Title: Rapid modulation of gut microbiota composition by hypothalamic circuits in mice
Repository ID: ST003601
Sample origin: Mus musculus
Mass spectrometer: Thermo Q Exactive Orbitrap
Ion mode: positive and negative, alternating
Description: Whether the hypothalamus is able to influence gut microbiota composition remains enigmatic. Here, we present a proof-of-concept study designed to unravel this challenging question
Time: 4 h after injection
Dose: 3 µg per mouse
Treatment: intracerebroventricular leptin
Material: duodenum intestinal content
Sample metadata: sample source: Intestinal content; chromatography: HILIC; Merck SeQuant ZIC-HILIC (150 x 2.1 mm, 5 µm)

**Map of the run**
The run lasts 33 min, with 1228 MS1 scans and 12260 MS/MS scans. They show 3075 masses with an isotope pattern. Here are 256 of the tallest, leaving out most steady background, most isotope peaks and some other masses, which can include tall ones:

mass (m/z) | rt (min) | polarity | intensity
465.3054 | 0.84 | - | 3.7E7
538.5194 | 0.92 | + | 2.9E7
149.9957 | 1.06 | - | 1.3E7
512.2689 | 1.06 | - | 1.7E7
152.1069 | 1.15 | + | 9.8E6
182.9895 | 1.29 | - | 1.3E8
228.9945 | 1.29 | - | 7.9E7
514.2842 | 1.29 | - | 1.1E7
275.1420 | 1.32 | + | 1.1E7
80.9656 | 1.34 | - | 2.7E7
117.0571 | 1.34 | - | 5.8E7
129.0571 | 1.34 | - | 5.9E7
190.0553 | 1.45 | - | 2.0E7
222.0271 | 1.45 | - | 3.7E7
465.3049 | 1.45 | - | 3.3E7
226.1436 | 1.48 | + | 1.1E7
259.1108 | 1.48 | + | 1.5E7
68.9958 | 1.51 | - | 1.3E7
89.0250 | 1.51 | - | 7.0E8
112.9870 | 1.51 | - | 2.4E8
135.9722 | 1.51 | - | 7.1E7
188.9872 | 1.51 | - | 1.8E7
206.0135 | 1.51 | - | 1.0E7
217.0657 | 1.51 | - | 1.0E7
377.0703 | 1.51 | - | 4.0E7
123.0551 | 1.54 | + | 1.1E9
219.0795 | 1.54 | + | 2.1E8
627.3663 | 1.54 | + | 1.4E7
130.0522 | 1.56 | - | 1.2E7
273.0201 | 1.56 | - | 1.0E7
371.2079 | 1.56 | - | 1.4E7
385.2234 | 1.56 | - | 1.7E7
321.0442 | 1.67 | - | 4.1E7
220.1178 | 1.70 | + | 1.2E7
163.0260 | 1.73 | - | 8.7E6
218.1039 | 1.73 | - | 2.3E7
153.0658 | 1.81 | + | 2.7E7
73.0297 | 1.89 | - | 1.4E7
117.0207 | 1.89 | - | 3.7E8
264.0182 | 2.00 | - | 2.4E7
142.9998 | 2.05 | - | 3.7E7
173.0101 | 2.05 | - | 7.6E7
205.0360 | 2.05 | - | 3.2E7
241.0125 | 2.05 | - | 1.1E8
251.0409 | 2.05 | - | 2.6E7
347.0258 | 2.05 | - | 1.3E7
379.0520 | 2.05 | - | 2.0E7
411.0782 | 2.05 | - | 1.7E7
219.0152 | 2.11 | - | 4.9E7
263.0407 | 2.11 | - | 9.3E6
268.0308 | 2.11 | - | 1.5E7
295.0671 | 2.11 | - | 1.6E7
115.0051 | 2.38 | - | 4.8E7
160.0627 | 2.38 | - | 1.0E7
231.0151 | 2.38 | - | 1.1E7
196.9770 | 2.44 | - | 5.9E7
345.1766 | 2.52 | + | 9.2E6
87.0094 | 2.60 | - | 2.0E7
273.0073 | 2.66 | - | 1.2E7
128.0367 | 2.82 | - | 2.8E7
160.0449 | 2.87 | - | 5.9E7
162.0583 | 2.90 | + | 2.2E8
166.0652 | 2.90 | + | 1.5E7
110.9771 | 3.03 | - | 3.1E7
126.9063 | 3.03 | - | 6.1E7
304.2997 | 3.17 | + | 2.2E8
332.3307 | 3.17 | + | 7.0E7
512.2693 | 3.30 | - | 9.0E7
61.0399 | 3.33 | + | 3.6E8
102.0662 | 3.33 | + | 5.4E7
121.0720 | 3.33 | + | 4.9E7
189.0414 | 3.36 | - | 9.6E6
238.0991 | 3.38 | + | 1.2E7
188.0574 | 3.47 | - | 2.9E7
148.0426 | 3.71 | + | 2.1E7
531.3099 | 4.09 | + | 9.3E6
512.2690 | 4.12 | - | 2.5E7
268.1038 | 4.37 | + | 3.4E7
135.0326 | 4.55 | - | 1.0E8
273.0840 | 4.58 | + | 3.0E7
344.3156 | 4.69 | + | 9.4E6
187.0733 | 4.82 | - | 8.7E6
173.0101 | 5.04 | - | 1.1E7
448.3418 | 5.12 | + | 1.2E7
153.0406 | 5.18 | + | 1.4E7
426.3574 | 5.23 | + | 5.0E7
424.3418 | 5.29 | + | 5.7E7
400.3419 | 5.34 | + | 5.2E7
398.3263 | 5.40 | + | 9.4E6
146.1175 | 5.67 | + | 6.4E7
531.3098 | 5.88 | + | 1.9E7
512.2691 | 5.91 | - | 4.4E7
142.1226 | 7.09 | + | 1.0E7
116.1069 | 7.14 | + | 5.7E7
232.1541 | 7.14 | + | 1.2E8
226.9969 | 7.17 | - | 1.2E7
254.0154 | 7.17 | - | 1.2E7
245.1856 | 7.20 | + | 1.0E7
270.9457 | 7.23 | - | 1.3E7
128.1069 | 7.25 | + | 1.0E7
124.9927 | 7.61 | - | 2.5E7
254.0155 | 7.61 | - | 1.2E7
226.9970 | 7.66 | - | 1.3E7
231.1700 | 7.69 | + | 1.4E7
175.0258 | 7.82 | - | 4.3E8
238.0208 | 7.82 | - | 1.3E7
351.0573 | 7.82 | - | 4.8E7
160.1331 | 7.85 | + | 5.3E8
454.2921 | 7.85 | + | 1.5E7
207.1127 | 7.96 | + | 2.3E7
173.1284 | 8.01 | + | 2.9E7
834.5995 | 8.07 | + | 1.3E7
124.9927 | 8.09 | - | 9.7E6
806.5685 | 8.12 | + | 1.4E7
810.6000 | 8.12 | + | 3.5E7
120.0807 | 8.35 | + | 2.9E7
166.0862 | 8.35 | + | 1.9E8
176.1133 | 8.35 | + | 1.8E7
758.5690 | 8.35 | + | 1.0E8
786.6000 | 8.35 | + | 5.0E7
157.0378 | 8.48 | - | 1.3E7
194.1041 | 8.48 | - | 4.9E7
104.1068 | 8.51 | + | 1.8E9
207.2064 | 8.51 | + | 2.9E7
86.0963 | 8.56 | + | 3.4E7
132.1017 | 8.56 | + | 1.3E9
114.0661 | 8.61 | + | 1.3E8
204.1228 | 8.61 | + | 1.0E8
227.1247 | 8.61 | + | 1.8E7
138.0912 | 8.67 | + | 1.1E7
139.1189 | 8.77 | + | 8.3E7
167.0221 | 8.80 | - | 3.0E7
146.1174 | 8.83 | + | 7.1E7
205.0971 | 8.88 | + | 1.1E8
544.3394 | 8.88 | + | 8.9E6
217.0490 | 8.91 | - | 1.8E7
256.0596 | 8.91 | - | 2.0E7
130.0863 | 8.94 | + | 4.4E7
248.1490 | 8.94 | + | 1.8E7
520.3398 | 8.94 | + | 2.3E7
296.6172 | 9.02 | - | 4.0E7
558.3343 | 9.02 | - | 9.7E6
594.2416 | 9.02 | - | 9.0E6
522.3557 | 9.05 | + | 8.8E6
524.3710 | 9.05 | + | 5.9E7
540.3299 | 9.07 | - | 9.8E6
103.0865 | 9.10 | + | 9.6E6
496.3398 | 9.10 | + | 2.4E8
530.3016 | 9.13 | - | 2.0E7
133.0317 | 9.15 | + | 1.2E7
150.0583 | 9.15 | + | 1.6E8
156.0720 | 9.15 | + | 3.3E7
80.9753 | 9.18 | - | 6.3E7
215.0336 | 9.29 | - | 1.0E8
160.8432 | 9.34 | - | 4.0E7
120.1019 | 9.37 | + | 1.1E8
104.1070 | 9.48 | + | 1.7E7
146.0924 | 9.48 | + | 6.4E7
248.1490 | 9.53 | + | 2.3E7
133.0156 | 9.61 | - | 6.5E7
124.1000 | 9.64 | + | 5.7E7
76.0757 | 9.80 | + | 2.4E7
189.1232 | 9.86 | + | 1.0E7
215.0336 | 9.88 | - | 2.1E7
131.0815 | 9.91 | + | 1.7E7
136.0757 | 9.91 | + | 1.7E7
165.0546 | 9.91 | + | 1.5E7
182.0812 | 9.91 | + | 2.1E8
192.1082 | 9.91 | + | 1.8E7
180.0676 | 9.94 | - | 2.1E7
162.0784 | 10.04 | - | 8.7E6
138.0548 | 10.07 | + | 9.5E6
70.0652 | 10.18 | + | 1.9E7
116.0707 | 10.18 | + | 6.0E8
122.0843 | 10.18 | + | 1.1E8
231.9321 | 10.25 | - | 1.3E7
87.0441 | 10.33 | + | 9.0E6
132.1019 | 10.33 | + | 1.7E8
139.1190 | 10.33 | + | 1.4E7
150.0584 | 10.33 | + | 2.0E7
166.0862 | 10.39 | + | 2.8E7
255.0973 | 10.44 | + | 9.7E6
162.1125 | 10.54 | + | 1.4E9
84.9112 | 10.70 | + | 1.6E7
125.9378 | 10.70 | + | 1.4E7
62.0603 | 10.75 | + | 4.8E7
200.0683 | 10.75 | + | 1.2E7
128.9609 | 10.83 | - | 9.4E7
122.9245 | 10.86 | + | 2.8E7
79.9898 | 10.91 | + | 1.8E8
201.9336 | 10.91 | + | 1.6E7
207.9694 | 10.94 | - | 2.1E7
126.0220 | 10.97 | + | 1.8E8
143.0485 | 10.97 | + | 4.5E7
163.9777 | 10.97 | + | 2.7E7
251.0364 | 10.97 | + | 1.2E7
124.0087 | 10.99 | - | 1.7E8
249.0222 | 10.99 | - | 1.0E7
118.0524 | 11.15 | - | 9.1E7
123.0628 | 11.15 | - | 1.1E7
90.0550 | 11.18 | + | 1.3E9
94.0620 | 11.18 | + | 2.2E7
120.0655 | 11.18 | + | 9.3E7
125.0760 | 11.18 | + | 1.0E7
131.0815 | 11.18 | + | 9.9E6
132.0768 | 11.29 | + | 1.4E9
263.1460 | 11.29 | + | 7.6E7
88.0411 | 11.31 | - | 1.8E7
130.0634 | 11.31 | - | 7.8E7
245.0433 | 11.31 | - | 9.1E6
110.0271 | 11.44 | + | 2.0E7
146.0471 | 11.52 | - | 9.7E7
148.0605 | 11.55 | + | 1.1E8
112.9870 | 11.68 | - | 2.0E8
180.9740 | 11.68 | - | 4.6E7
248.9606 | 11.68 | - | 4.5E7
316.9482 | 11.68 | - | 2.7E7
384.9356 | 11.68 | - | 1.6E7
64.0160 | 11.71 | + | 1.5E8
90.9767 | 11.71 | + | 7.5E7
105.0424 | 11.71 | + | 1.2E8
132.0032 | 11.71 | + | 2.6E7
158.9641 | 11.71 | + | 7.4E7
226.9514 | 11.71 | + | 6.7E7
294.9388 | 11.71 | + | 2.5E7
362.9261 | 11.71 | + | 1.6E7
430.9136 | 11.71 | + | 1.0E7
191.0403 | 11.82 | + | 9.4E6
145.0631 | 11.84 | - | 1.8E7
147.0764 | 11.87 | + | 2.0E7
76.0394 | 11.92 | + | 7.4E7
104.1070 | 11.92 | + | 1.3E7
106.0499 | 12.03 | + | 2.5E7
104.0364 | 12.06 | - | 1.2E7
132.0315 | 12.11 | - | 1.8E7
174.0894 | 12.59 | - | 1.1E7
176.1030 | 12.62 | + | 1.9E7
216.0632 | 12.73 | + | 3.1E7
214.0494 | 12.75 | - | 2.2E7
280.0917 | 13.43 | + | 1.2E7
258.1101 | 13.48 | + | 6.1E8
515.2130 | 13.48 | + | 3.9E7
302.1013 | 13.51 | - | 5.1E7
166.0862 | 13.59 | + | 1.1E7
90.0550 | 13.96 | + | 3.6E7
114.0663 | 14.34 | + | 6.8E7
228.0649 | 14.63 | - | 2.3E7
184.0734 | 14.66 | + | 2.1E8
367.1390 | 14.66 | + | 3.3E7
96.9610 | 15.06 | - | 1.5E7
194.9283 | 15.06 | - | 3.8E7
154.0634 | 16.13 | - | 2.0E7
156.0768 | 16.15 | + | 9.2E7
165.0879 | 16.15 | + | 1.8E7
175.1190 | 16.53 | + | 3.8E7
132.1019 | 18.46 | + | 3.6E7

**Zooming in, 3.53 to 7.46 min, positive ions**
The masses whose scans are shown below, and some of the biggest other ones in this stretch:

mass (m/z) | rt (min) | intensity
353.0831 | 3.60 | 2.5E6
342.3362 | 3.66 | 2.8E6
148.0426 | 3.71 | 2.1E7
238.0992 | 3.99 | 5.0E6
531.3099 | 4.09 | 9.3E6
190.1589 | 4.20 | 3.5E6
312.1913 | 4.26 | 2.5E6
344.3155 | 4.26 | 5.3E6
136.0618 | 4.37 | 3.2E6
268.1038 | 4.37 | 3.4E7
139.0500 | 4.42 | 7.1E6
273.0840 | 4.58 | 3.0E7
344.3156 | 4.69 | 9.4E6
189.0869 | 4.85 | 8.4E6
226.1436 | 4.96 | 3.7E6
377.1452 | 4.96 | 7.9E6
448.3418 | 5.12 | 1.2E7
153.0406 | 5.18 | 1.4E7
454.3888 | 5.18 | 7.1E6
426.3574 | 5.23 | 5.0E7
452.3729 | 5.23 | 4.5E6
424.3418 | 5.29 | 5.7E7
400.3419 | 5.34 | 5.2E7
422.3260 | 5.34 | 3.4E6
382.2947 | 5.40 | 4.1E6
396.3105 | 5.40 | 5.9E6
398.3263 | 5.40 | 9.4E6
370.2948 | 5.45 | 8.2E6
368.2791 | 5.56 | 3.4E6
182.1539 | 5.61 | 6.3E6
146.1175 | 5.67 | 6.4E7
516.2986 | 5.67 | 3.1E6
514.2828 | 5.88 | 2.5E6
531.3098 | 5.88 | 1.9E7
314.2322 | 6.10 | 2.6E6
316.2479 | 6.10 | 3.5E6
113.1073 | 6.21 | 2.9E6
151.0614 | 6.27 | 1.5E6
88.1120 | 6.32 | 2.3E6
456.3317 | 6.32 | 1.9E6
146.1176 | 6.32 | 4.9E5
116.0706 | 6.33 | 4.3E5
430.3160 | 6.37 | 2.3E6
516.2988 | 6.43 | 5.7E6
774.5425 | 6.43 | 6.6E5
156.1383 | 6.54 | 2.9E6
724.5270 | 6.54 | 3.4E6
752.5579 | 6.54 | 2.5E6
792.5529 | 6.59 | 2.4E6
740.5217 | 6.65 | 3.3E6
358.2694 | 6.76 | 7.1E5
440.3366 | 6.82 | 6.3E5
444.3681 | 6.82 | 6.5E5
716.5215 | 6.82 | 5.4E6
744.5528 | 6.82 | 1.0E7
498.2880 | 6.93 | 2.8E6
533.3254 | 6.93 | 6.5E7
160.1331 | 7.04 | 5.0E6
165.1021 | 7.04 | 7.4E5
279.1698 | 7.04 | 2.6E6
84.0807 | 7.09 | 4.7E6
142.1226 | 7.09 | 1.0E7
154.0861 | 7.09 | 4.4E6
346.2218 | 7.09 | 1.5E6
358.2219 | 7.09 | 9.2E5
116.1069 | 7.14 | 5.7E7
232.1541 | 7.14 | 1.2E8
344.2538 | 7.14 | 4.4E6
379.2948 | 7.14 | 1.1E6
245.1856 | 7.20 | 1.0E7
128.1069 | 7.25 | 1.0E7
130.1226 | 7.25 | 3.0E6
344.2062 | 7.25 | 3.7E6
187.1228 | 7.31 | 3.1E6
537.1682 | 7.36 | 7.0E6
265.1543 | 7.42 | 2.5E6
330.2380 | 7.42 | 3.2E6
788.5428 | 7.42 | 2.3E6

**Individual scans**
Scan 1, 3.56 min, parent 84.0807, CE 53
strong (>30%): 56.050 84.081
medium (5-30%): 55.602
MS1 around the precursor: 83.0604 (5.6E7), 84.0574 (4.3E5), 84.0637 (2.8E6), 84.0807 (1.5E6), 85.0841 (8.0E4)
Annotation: Ion formula C5H10N+; adduct and structure open. This scan alone may not settle the call. (p = 0.98) The spectrum may be mixed.
Annotated peaks: 56.050 C3H6N+ loss of C2H4; 84.081 C5H10N+ (precursor)
Chance of each structure for C5H11NO [M+H-H2O]+: Isovaleramide, CC(C)CC(N)=O: 18%; N-Butylformamide, CCCCNC=O: 4%; not listed: 78%

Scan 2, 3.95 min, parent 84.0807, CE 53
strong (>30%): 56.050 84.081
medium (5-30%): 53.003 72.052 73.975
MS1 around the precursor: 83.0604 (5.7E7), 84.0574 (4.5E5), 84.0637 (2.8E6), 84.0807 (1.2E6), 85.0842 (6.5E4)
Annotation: C5H10N+; most likely C5H9N as [M+H]+. No structure assigned. (p = 0.77) The spectrum may be mixed.
Annotated peaks: 56.050 C3H6N+ loss of C2H4; 84.081 C5H10N+ (precursor)
Chance of each structure for C5H9N [M+H]+: Pentanenitrile, CCCCC#N: 33%; 2-Methylbutyronitrile, CCC(C)C#N: 3%; not listed: 64%

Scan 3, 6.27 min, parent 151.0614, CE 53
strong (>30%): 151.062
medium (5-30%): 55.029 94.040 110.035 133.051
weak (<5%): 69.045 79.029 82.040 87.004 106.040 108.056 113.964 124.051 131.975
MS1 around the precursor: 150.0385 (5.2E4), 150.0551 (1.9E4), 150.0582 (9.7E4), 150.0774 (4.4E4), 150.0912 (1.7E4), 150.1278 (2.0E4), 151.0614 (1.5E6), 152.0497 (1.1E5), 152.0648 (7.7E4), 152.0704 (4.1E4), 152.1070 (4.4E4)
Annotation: Ion formula C6H7N4O+; adduct and structure open. (p = 1.00). Likely class: Imidazopyrimidines.
Annotated peaks: 55.029 C2H3N2+ loss of C4H4N2O; 69.045 C3H5N2+ loss of C3H2N2O; 79.029 C4H3N2+ loss of C2H4N2O; 82.040 C3H4N3+ loss of C3H3NO; 94.040 C4H4N3+ loss of C2H3NO; 106.040 C5H4N3+ loss of CH3NO; 108.056 C5H6N3+ loss of HNCO; 110.035 C4H4N3O+ loss of C2H3N; 124.051 C5H6N3O+ loss of HCN; 133.051 C6H5N4+ loss of H2O; 151.062 C6H7N4O+ (precursor)

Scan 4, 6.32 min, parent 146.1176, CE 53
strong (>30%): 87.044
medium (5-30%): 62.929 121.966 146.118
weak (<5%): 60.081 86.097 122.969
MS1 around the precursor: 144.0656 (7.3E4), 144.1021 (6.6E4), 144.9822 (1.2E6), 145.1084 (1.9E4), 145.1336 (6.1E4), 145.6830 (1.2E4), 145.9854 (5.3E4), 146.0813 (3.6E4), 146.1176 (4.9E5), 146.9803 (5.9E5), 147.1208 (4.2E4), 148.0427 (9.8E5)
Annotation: [M]+ of C7H16NO2; a weak lead is Acetylcholine, CC(=O)OCC[N+](C)(C)C or something close to it. (p = 0.64).
Annotated peaks: 86.097 C5H12N+ loss of C2H4O2; 87.044 C4H7O2+ loss of C3H9N; 146.118 C7H16NO2+ (precursor)
Chance of each structure for C7H16NO2 [M]+: Acetylcholine, CC(=O)OCC[N+](C)(C)C: 49%; not listed: 51%

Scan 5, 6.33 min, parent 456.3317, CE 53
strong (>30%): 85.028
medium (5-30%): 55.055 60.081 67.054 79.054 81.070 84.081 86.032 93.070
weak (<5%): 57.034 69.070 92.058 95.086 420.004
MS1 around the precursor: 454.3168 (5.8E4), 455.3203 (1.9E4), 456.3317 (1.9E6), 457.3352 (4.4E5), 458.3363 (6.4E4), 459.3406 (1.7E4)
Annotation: Lipid: CAR 18:2;O2 (C25H45NO6, [M+H]+). The places of the oxygens and of any double bond are not determined.
Annotated peaks: 55.055 C4H7+; 60.081 C3H10N+; 67.054 C5H7+; 69.070 C5H9+; 79.054 C6H7+; 81.070 C6H9+; 84.081 C5H10N+; 85.028 C4H5O2+; 93.070 C7H9+; 95.086 C7H11+

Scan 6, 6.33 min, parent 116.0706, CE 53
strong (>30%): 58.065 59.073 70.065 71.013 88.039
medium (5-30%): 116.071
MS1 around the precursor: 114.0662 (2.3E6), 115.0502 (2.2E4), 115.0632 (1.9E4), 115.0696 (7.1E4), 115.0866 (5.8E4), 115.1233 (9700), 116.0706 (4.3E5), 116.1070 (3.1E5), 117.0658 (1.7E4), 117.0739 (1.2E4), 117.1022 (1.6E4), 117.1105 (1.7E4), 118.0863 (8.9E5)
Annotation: Ion formula C5H10NO2+; adduct and structure open. May be an in-source fragment. (p = 1.00).
Annotated peaks: 58.065 C3H8N+ loss of C2H2O2; 70.065 C4H8N+ loss of CH2O2; 71.013 C3H3O2+ loss of C2H7N; 88.039 C3H6NO2+ loss of C2H4; 116.071 C5H10NO2+ (precursor)

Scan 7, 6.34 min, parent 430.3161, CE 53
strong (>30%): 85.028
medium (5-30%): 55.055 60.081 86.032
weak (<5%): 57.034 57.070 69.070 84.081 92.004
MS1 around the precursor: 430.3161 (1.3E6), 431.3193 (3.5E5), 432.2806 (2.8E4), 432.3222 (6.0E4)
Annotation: CAR 16:1;O2, C23H43NO6, [M+H]+; acylcarnitine by its class-specific fragments.
Annotated peaks: 55.055 C4H7+; 57.034 C3H5O+; 60.081 C3H10N+; 85.028 C4H5O2+

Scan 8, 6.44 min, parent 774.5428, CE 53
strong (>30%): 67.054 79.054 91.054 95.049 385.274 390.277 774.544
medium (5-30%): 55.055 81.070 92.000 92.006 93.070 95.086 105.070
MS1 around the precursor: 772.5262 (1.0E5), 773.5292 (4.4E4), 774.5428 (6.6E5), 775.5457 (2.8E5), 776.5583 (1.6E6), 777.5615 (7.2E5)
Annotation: Probably PE O-40:8, C45H76NO7P, as [M+H]+. (p = 0.77).
Annotated peaks: 55.055 C4H7+; 67.054 C5H7+; 79.054 C6H7+; 81.070 C6H9+; 91.054 C7H7+; 93.070 C7H9+; 95.049 C6H7O+; 95.086 C7H11+; 105.070 C8H9+; 385.274 C25H37O3+; 390.277 C20H41NO4P+; 774.544 C45H77NO7P+ (precursor)

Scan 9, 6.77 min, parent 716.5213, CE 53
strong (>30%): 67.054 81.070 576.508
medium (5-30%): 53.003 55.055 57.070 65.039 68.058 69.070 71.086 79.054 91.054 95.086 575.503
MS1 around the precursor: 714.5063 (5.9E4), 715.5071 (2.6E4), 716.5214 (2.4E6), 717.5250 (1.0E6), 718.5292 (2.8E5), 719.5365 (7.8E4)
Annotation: Best ion formula, uncertain: C39H75NO8P+. (p = 0.80).
Annotated peaks: 53.003 C3HO+; 55.055 C4H7+; 57.070 C4H9+; 65.039 C5H5+; 67.054 C5H7+; 69.070 C5H9+; 71.086 C5H11+; 79.054 C6H7+; 81.070 C6H9+; 91.054 C7H7+; 95.086 C7H11+; 575.503 C37H67O4+ loss of C2H8NO4P

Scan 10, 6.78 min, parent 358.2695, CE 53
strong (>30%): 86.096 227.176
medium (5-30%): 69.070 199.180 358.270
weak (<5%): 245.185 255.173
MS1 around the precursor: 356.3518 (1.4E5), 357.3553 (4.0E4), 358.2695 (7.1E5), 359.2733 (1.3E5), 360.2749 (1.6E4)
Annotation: C18H36N3O4+; most likely C18H35N3O4 as [M+H]+. No structure assigned. (p = 0.97).
Annotated peaks: 69.070 C5H9+; 86.096 C5H12N+; 199.180 C11H23N2O+ loss of C7H13NO3; 227.176 C12H23N2O2+ loss of C6H13NO2; 358.270 C18H36N3O4+ (precursor)
Chance of each structure for C18H35N3O4 [M+H]+: Leu-leu-leu, CC(C)CC(N)C(=O)NC(CC(C)C)C(=O)NC(CC(C)C)C(=O)O: 15%; Ile-Ile-Ile, CCC(C)C(N)C(=O)NC(C(=O)NC(C(=O)O)C(C)CC)C(C)CC: 4%; not listed: 81%

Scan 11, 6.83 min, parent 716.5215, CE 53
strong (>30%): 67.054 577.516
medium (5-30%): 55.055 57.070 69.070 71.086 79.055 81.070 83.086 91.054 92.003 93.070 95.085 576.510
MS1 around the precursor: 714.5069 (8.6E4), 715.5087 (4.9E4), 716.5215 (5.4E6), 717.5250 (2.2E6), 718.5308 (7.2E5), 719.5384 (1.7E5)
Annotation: Best ion formula, uncertain: C39H75NO8P+. (p = 0.75).
Annotated peaks: 55.055 C4H7+; 57.070 C4H9+; 67.054 C5H7+; 69.070 C5H9+; 71.086 C5H11+; 79.055 C6H7+; 81.070 C6H9+; 83.086 C6H11+; 91.054 C7H7+; 93.070 C7H9+; 95.085 C7H11+

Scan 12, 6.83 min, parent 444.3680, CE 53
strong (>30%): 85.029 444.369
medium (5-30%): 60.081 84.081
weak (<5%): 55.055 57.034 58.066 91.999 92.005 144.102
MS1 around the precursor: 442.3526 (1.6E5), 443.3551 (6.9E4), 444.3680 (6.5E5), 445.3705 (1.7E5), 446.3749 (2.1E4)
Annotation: CAR 18:0;O, C25H49NO5, [M+H]+; acylcarnitine by its class-specific fragments.
Annotated peaks: 60.081 C3H10N+; 84.081 C5H10N+; 85.029 C4H5O2+; 444.369 C25H50NO5+ (precursor)

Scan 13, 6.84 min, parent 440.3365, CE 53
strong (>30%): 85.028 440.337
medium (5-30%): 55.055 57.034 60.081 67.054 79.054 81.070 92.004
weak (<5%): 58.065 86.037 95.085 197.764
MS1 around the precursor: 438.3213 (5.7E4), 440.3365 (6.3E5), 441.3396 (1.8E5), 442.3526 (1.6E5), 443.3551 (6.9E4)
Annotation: CAR 18:2;O, C25H45NO5, [M+H]+; acylcarnitine by its class-specific fragments.
Annotated peaks: 55.055 C4H7+; 57.034 C3H5O+; 58.065 C3H8N+; 60.081 C3H10N+; 67.054 C5H7+; 79.054 C6H7+; 81.070 C6H9+; 85.028 C4H5O2+; 440.337 C25H46NO5+ (precursor)

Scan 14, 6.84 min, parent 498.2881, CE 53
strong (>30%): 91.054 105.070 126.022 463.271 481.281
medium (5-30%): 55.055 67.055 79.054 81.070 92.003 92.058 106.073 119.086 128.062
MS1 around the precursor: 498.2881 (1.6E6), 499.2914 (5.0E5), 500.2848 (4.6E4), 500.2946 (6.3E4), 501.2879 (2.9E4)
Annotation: Ion formula C26H44NO6S+; adduct and structure open. (p = 0.96). Likely class: Steroids and steroid derivatives. Another ion of the same compound would help confirm this.
Annotated peaks: 55.055 C4H7+; 67.055 C5H7+; 79.054 C6H7+; 81.070 C6H9+; 91.054 C7H7+; 105.070 C8H9+; 119.086 C9H11+; 126.022 C2H8NO3S+; 128.062 C10H8+•

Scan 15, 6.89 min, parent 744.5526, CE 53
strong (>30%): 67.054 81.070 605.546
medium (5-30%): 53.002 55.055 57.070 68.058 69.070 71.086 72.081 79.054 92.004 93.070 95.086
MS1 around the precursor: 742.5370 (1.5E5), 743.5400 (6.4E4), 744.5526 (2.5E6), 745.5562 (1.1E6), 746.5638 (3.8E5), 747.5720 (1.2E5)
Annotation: Ion formula C41H79NO8P+; adduct and structure open. (p = 0.92). Likely class: Glycerophospholipids.
Annotated peaks: 53.002 C3HO+; 55.055 C4H7+; 57.070 C4H9+; 67.054 C5H7+; 69.070 C5H9+; 71.086 C5H11+; 72.081 C4H10N+; 79.054 C6H7+; 81.070 C6H9+; 93.070 C7H9+; 95.086 C7H11+

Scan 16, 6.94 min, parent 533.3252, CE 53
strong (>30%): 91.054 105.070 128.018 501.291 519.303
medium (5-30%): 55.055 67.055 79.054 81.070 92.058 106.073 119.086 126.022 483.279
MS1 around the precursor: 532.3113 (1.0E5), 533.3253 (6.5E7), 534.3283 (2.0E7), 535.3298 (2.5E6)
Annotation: C26H49N2O7S+; most likely C26H45NO7S as [M+NH4]+. No structure assigned. (p = 0.81). Likely class: Steroids and steroid derivatives. Another ion of the same compound would help confirm this.
Annotated peaks: 55.055 C4H7+; 67.055 C5H7+; 79.054 C6H7+; 81.070 C6H9+; 91.054 C7H7+; 105.070 C8H9+; 119.086 C9H11+; 126.022 C2H8NO3S+

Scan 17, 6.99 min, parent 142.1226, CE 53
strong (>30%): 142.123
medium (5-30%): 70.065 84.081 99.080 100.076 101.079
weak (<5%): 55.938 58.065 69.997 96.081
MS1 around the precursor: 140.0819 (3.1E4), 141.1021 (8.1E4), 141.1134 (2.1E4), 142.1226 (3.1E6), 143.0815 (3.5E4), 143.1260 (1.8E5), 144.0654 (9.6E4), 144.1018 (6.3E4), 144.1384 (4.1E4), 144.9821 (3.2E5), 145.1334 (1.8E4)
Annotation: Ion formula C8H16NO+; adduct and structure open. (p = 1.00).
Annotated peaks: 58.065 C3H8N+ loss of C5H8O; 70.065 C4H8N+ loss of C4H8O; 84.081 C5H10N+ loss of C3H6O; 96.081 C6H10N+ loss of C2H6O; 99.080 C6H11O+ loss of C2H5N; 100.076 C5H10NO+ loss of C3H6; 142.123 C8H16NO+ (precursor)

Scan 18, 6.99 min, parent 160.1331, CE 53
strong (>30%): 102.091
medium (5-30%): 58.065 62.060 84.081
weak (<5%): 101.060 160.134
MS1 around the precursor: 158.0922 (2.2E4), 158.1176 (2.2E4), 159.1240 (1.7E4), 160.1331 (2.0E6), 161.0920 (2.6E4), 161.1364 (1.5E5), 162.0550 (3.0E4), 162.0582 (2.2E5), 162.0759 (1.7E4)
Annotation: Ion formula C8H18NO2+; adduct and structure open. (p = 1.00).
Annotated peaks: 58.065 C3H8N+ loss of C5H10O2; 62.060 C2H8NO+ loss of C6H10O; 84.081 C5H10N+ loss of C3H8O2; 102.091 C5H12NO+ loss of C3H6O; 160.134 C8H18NO2+ (precursor)

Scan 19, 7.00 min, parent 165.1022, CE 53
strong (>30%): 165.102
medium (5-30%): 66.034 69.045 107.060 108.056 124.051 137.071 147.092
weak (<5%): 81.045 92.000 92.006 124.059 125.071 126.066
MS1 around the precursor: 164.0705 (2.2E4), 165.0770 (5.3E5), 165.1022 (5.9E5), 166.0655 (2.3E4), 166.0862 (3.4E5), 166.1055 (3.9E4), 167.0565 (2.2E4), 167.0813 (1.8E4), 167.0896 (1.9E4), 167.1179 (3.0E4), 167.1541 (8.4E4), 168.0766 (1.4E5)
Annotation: Ion formula C9H13N2O+; adduct and structure open. (p = 0.91).
Annotated peaks: 66.034 C4H4N+ loss of C5H9NO; 69.045 C3H5N2+ loss of C6H8O; 81.045 C4H5N2+ loss of C5H8O; 107.060 C6H7N2+ loss of C3H6O; 125.071 C6H9N2O+ loss of C3H4; 137.071 C7H9N2O+ loss of C2H4; 147.092 C9H11N2+ loss of H2O; 165.102 C9H13N2O+ (precursor)

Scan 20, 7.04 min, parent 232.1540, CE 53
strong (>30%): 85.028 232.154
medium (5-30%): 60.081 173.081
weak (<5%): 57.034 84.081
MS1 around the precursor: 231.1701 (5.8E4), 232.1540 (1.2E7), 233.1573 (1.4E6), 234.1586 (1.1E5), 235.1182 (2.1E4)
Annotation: [M]+ of CAR 4:0, C11H22NO4; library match, given at the level the spectrum supports. Belongs to acylcarnitine.
Annotated peaks: 57.034 C3H5O+ loss of C8H17NO3; 60.081 C3H10N+ loss of C8H12O4; 84.081 C5H10N+ loss of C6H12O4; 85.028 C4H5O2+ loss of C7H17NO2; 173.081 C8H13O4+ loss of C3H9N; 232.154 C11H22NO4+ (precursor)

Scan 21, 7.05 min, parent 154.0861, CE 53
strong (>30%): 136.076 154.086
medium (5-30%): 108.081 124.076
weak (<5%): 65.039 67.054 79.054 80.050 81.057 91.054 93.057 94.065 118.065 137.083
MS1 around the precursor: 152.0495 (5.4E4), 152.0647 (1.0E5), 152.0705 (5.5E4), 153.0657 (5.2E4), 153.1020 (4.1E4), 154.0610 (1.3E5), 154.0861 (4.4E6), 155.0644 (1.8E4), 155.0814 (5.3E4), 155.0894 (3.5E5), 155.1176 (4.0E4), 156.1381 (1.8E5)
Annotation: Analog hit: Loroquine | O=C1CCn2ccc(CO)c21 | [M+H]+ | delta +2.0157 | +H2. Ion C8H12NO2+, neutral C8H11NO2. The link is tentative.
Annotated peaks: 65.039 C5H5+ loss of C3H7NO2; 67.054 C5H7+ loss of C3H5NO2; 79.054 C6H7+ loss of C2H5NO2; 80.050 C5H6N+ loss of C3H6O2; 94.065 C6H8N+ loss of C2H4O2; 108.081 C7H10N+ loss of CH2O2; 124.076 C7H10NO+ loss of CH2O; 136.076 C8H10NO+ loss of H2O; 154.086 C8H12NO2+ (precursor)

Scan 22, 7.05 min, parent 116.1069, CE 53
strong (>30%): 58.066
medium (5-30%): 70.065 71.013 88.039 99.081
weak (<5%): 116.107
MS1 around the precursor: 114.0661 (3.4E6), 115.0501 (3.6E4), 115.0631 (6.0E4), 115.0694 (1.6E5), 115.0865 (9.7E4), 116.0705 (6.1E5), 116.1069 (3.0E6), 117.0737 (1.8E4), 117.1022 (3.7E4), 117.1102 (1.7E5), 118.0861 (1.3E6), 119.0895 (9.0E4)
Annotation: Ion formula C6H14NO+; adduct and structure open. (p = 1.00).
Annotated peaks: 58.066 C3H8N+ loss of C3H6O; 70.065 C4H8N+ loss of C2H6O; 99.081 C6H11O+ loss of NH3; 116.107 C6H14NO+ (precursor)

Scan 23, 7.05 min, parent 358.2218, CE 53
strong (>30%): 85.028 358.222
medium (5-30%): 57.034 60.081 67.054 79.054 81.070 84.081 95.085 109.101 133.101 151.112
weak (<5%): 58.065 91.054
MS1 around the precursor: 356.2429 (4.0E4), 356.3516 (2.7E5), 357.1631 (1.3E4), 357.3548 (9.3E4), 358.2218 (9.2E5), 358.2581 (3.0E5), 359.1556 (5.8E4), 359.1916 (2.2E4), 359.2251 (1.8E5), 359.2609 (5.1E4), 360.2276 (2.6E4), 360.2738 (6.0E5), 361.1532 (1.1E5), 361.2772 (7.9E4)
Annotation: Level 3: CAR 11:2;O2 | C18H31NO6 | [M+H]+.
Annotated peaks: 57.034 C3H5O+; 58.065 C3H8N+; 60.081 C3H10N+; 67.054 C5H7+; 79.054 C6H7+; 81.070 C6H9+; 84.081 C5H10N+; 85.028 C4H5O2+; 91.054 C7H7+; 95.085 C7H11+; 109.101 C8H13+; 133.101 C10H13+; 151.112 C10H15O+; 358.222 C18H32NO6+ (precursor)

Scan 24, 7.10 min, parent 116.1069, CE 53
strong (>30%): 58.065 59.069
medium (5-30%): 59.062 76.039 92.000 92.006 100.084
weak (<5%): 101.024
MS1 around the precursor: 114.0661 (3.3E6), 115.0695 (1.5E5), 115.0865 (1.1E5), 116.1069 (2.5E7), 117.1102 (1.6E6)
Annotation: Ion formula C6H14NO+; adduct and structure open. Much of the strong signal is not assigned to this ion.

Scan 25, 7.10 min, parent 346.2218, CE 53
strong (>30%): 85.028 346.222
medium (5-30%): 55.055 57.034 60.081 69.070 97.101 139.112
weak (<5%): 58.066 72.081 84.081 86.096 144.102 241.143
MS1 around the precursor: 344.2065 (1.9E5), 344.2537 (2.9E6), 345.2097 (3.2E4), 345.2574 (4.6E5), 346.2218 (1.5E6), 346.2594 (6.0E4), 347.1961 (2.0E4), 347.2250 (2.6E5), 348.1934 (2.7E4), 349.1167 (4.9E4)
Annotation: Lipid: CAR 10:1;O2 (C17H31NO6, [M+H]+).
Annotated peaks: 55.055 C4H7+; 57.034 C3H5O+; 60.081 C3H10N+; 69.070 C5H9+; 85.028 C4H5O2+; 97.101 C7H13+; 139.112 C9H15O+; 346.222 C17H32NO6+ (precursor)

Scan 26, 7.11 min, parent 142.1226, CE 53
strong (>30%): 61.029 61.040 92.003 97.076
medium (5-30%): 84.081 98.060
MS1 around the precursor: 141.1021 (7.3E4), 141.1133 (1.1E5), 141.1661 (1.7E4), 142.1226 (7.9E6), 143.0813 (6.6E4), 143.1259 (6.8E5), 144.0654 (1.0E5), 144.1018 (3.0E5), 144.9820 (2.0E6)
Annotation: Best ion formula, uncertain: C8H16NO+. Much of the strong signal is not assigned to this ion.

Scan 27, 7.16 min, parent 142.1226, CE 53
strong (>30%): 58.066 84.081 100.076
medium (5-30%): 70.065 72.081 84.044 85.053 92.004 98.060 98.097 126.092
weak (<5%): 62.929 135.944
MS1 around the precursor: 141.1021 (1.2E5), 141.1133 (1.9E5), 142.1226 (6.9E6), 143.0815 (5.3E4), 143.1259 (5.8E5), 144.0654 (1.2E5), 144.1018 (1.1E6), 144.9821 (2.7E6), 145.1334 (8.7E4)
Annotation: Ion formula C8H16NO+; adduct and structure open. (p = 1.00).
Annotated peaks: 58.066 C3H8N+ loss of C5H8O; 70.065 C4H8N+ loss of C4H8O; 72.081 C4H10N+ loss of C4H6O; 84.044 C4H6NO+ loss of C4H10; 84.081 C5H10N+ loss of C3H6O; 98.060 C5H8NO+ loss of C3H8; 98.097 C6H12N+ loss of C2H4O; 100.076 C5H10NO+ loss of C3H6; 126.092 C7H12NO+ loss of CH4

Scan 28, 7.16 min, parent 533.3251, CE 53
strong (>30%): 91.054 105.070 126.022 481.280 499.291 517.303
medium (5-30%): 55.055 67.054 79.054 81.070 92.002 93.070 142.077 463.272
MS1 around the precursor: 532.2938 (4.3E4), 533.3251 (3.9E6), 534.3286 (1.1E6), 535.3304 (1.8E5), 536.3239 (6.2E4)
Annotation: Best ion formula, uncertain: C26H49N2O7S+. (p = 0.71).
Annotated peaks: 55.055 C4H7+; 67.054 C5H7+; 79.054 C6H7+; 81.070 C6H9+; 91.054 C7H7+; 93.070 C7H9+; 105.070 C8H9+; 126.022 C2H8NO3S+; 142.077 C11H10+•; 463.272 C23H43O7S+ loss of C3H6N2

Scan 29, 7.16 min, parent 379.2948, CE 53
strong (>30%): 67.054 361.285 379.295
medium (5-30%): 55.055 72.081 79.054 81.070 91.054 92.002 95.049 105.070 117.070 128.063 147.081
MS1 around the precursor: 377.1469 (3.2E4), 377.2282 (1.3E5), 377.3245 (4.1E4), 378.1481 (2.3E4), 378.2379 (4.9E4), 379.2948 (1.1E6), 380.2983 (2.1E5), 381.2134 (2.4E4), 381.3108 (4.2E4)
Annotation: Neutral losses: H2O to 361.285. Tentative formulas, best first: C22H39N2O3+ 0.90. The first would be C22H38N2O3 as [M+H]+. If C22H39N2O3+: assigned product ions: 361.285 C22H37N2O2+, 147.081 C10H11O+, 117.070 C9H9+, 105.070 C8H9+, 95.049 C6H7O+, 91.054 C7H7+, 81.070 C6H9+, 79.054 C6H7+, 72.081 C4H10N+, 67.054 C5H7+, 55.055 C4H7+. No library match.

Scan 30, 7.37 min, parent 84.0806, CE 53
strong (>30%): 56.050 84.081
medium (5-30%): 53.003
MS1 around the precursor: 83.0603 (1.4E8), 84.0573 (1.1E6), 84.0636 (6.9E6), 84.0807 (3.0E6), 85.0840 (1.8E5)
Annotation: Ion formula C5H10N+; adduct and structure open. (p = 1.00).
Annotated peaks: 56.050 C3H6N+ loss of C2H4; 84.081 C5H10N+ (precursor)

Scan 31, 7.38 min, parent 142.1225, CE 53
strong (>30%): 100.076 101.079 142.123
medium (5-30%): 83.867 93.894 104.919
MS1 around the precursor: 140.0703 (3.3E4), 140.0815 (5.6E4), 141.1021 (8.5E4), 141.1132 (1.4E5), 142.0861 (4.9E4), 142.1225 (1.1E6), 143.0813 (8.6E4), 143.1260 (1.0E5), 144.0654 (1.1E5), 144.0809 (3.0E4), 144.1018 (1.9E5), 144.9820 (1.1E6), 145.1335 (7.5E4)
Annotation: Best ion formula, uncertain: C8H16NO+. Much of the strong signal is not assigned to this ion.

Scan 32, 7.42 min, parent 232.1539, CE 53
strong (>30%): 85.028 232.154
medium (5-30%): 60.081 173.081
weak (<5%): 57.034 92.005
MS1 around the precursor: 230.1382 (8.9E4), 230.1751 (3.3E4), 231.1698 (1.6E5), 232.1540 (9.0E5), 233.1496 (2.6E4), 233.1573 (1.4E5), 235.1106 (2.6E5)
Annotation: acylcarnitine; CAR 4:0; C11H21NO4; [M+H]+.
Annotated peaks: 57.034 C3H5O+ loss of C8H17NO3; 60.081 C3H10N+ loss of C8H12O4; 85.028 C4H5O2+ loss of C7H17NO2; 173.081 C8H13O4+ loss of C3H9N; 232.154 C11H22NO4+ (precursor)

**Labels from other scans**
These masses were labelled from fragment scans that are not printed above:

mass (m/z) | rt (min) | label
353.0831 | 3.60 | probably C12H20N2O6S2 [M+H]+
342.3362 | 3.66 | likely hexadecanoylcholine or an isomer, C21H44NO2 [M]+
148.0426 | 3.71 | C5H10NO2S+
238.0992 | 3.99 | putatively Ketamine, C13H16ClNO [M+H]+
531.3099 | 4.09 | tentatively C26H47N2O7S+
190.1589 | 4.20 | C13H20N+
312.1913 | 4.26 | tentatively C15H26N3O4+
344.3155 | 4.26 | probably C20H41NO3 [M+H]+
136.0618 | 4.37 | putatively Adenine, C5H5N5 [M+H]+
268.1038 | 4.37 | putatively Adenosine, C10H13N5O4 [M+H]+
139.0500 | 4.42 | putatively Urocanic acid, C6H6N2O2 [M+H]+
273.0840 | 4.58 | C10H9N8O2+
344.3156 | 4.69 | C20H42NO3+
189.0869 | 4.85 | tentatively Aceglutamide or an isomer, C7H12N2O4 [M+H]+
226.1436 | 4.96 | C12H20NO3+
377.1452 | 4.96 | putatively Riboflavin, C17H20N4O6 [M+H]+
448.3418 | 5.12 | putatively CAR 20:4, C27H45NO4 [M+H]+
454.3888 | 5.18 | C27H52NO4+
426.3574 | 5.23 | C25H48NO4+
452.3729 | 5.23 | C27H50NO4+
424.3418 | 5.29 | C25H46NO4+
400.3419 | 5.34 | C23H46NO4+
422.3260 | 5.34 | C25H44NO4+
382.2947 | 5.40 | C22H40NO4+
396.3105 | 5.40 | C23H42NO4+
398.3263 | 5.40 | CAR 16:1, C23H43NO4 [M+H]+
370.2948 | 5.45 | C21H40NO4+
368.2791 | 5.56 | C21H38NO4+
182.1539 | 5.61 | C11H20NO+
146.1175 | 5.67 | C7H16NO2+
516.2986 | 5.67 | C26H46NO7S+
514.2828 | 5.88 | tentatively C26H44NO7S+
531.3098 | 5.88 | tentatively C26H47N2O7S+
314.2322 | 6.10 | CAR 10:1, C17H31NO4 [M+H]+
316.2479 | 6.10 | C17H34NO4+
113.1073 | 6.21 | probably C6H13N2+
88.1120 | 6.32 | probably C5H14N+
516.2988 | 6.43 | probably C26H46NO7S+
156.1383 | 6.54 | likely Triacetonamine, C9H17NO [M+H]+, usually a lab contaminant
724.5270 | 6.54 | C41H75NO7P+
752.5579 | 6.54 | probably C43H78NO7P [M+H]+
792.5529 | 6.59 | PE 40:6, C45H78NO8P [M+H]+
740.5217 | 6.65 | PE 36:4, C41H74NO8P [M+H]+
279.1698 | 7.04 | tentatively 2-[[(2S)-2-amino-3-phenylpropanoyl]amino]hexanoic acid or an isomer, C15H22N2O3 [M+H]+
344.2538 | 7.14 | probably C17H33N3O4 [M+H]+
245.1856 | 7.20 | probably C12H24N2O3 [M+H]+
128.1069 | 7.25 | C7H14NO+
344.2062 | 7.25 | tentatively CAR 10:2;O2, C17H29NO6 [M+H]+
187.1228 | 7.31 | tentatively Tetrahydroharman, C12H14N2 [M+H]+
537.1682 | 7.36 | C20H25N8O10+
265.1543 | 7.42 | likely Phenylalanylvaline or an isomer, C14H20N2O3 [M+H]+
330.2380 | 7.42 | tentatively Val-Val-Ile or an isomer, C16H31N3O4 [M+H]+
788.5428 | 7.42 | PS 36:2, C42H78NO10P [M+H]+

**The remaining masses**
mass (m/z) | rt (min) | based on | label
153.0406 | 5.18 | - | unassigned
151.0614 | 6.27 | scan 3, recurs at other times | C6H7N4O+ (perhaps background, or a peak's tail)
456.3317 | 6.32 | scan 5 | CAR 18:2;O2, C25H45NO6 [M+H]+
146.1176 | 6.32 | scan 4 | tentatively Acetylcholine or an isomer, C7H16NO2 [M]+
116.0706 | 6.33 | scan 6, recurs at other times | C5H10NO2+ (perhaps background, or a peak's tail)
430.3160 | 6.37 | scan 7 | CAR 16:1;O2, C23H43NO6 [M+H]+
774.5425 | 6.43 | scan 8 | likely PE O-40:8, C45H76NO7P [M+H]+
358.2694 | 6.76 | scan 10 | probably C18H35N3O4 [M+H]+
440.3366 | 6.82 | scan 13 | CAR 18:2;O, C25H45NO5 [M+H]+
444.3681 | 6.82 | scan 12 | CAR 18:0;O, C25H49NO5 [M+H]+
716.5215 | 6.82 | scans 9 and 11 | tentatively C39H75NO8P+
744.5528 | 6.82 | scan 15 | C41H79NO8P+
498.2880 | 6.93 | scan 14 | probably C26H44NO6S+
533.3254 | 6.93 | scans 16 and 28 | probably C26H45NO7S [M+NH4]+
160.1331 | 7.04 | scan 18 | C8H18NO2+
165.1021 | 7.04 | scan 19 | C9H13N2O+
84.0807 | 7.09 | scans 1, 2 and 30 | probably C5H9N [M+H]+ (the spectrum may be mixed)
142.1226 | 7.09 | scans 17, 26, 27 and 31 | C8H16NO+
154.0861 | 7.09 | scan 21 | probably C8H11NO2 [M+H]+
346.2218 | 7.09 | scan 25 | CAR 10:1;O2, C17H31NO6 [M+H]+
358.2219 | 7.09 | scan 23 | CAR 11:2;O2, C18H31NO6 [M+H]+
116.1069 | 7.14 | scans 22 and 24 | C6H14NO+
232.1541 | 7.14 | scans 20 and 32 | putatively CAR 4:0, C11H22NO4 [M]+
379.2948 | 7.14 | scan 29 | unassigned
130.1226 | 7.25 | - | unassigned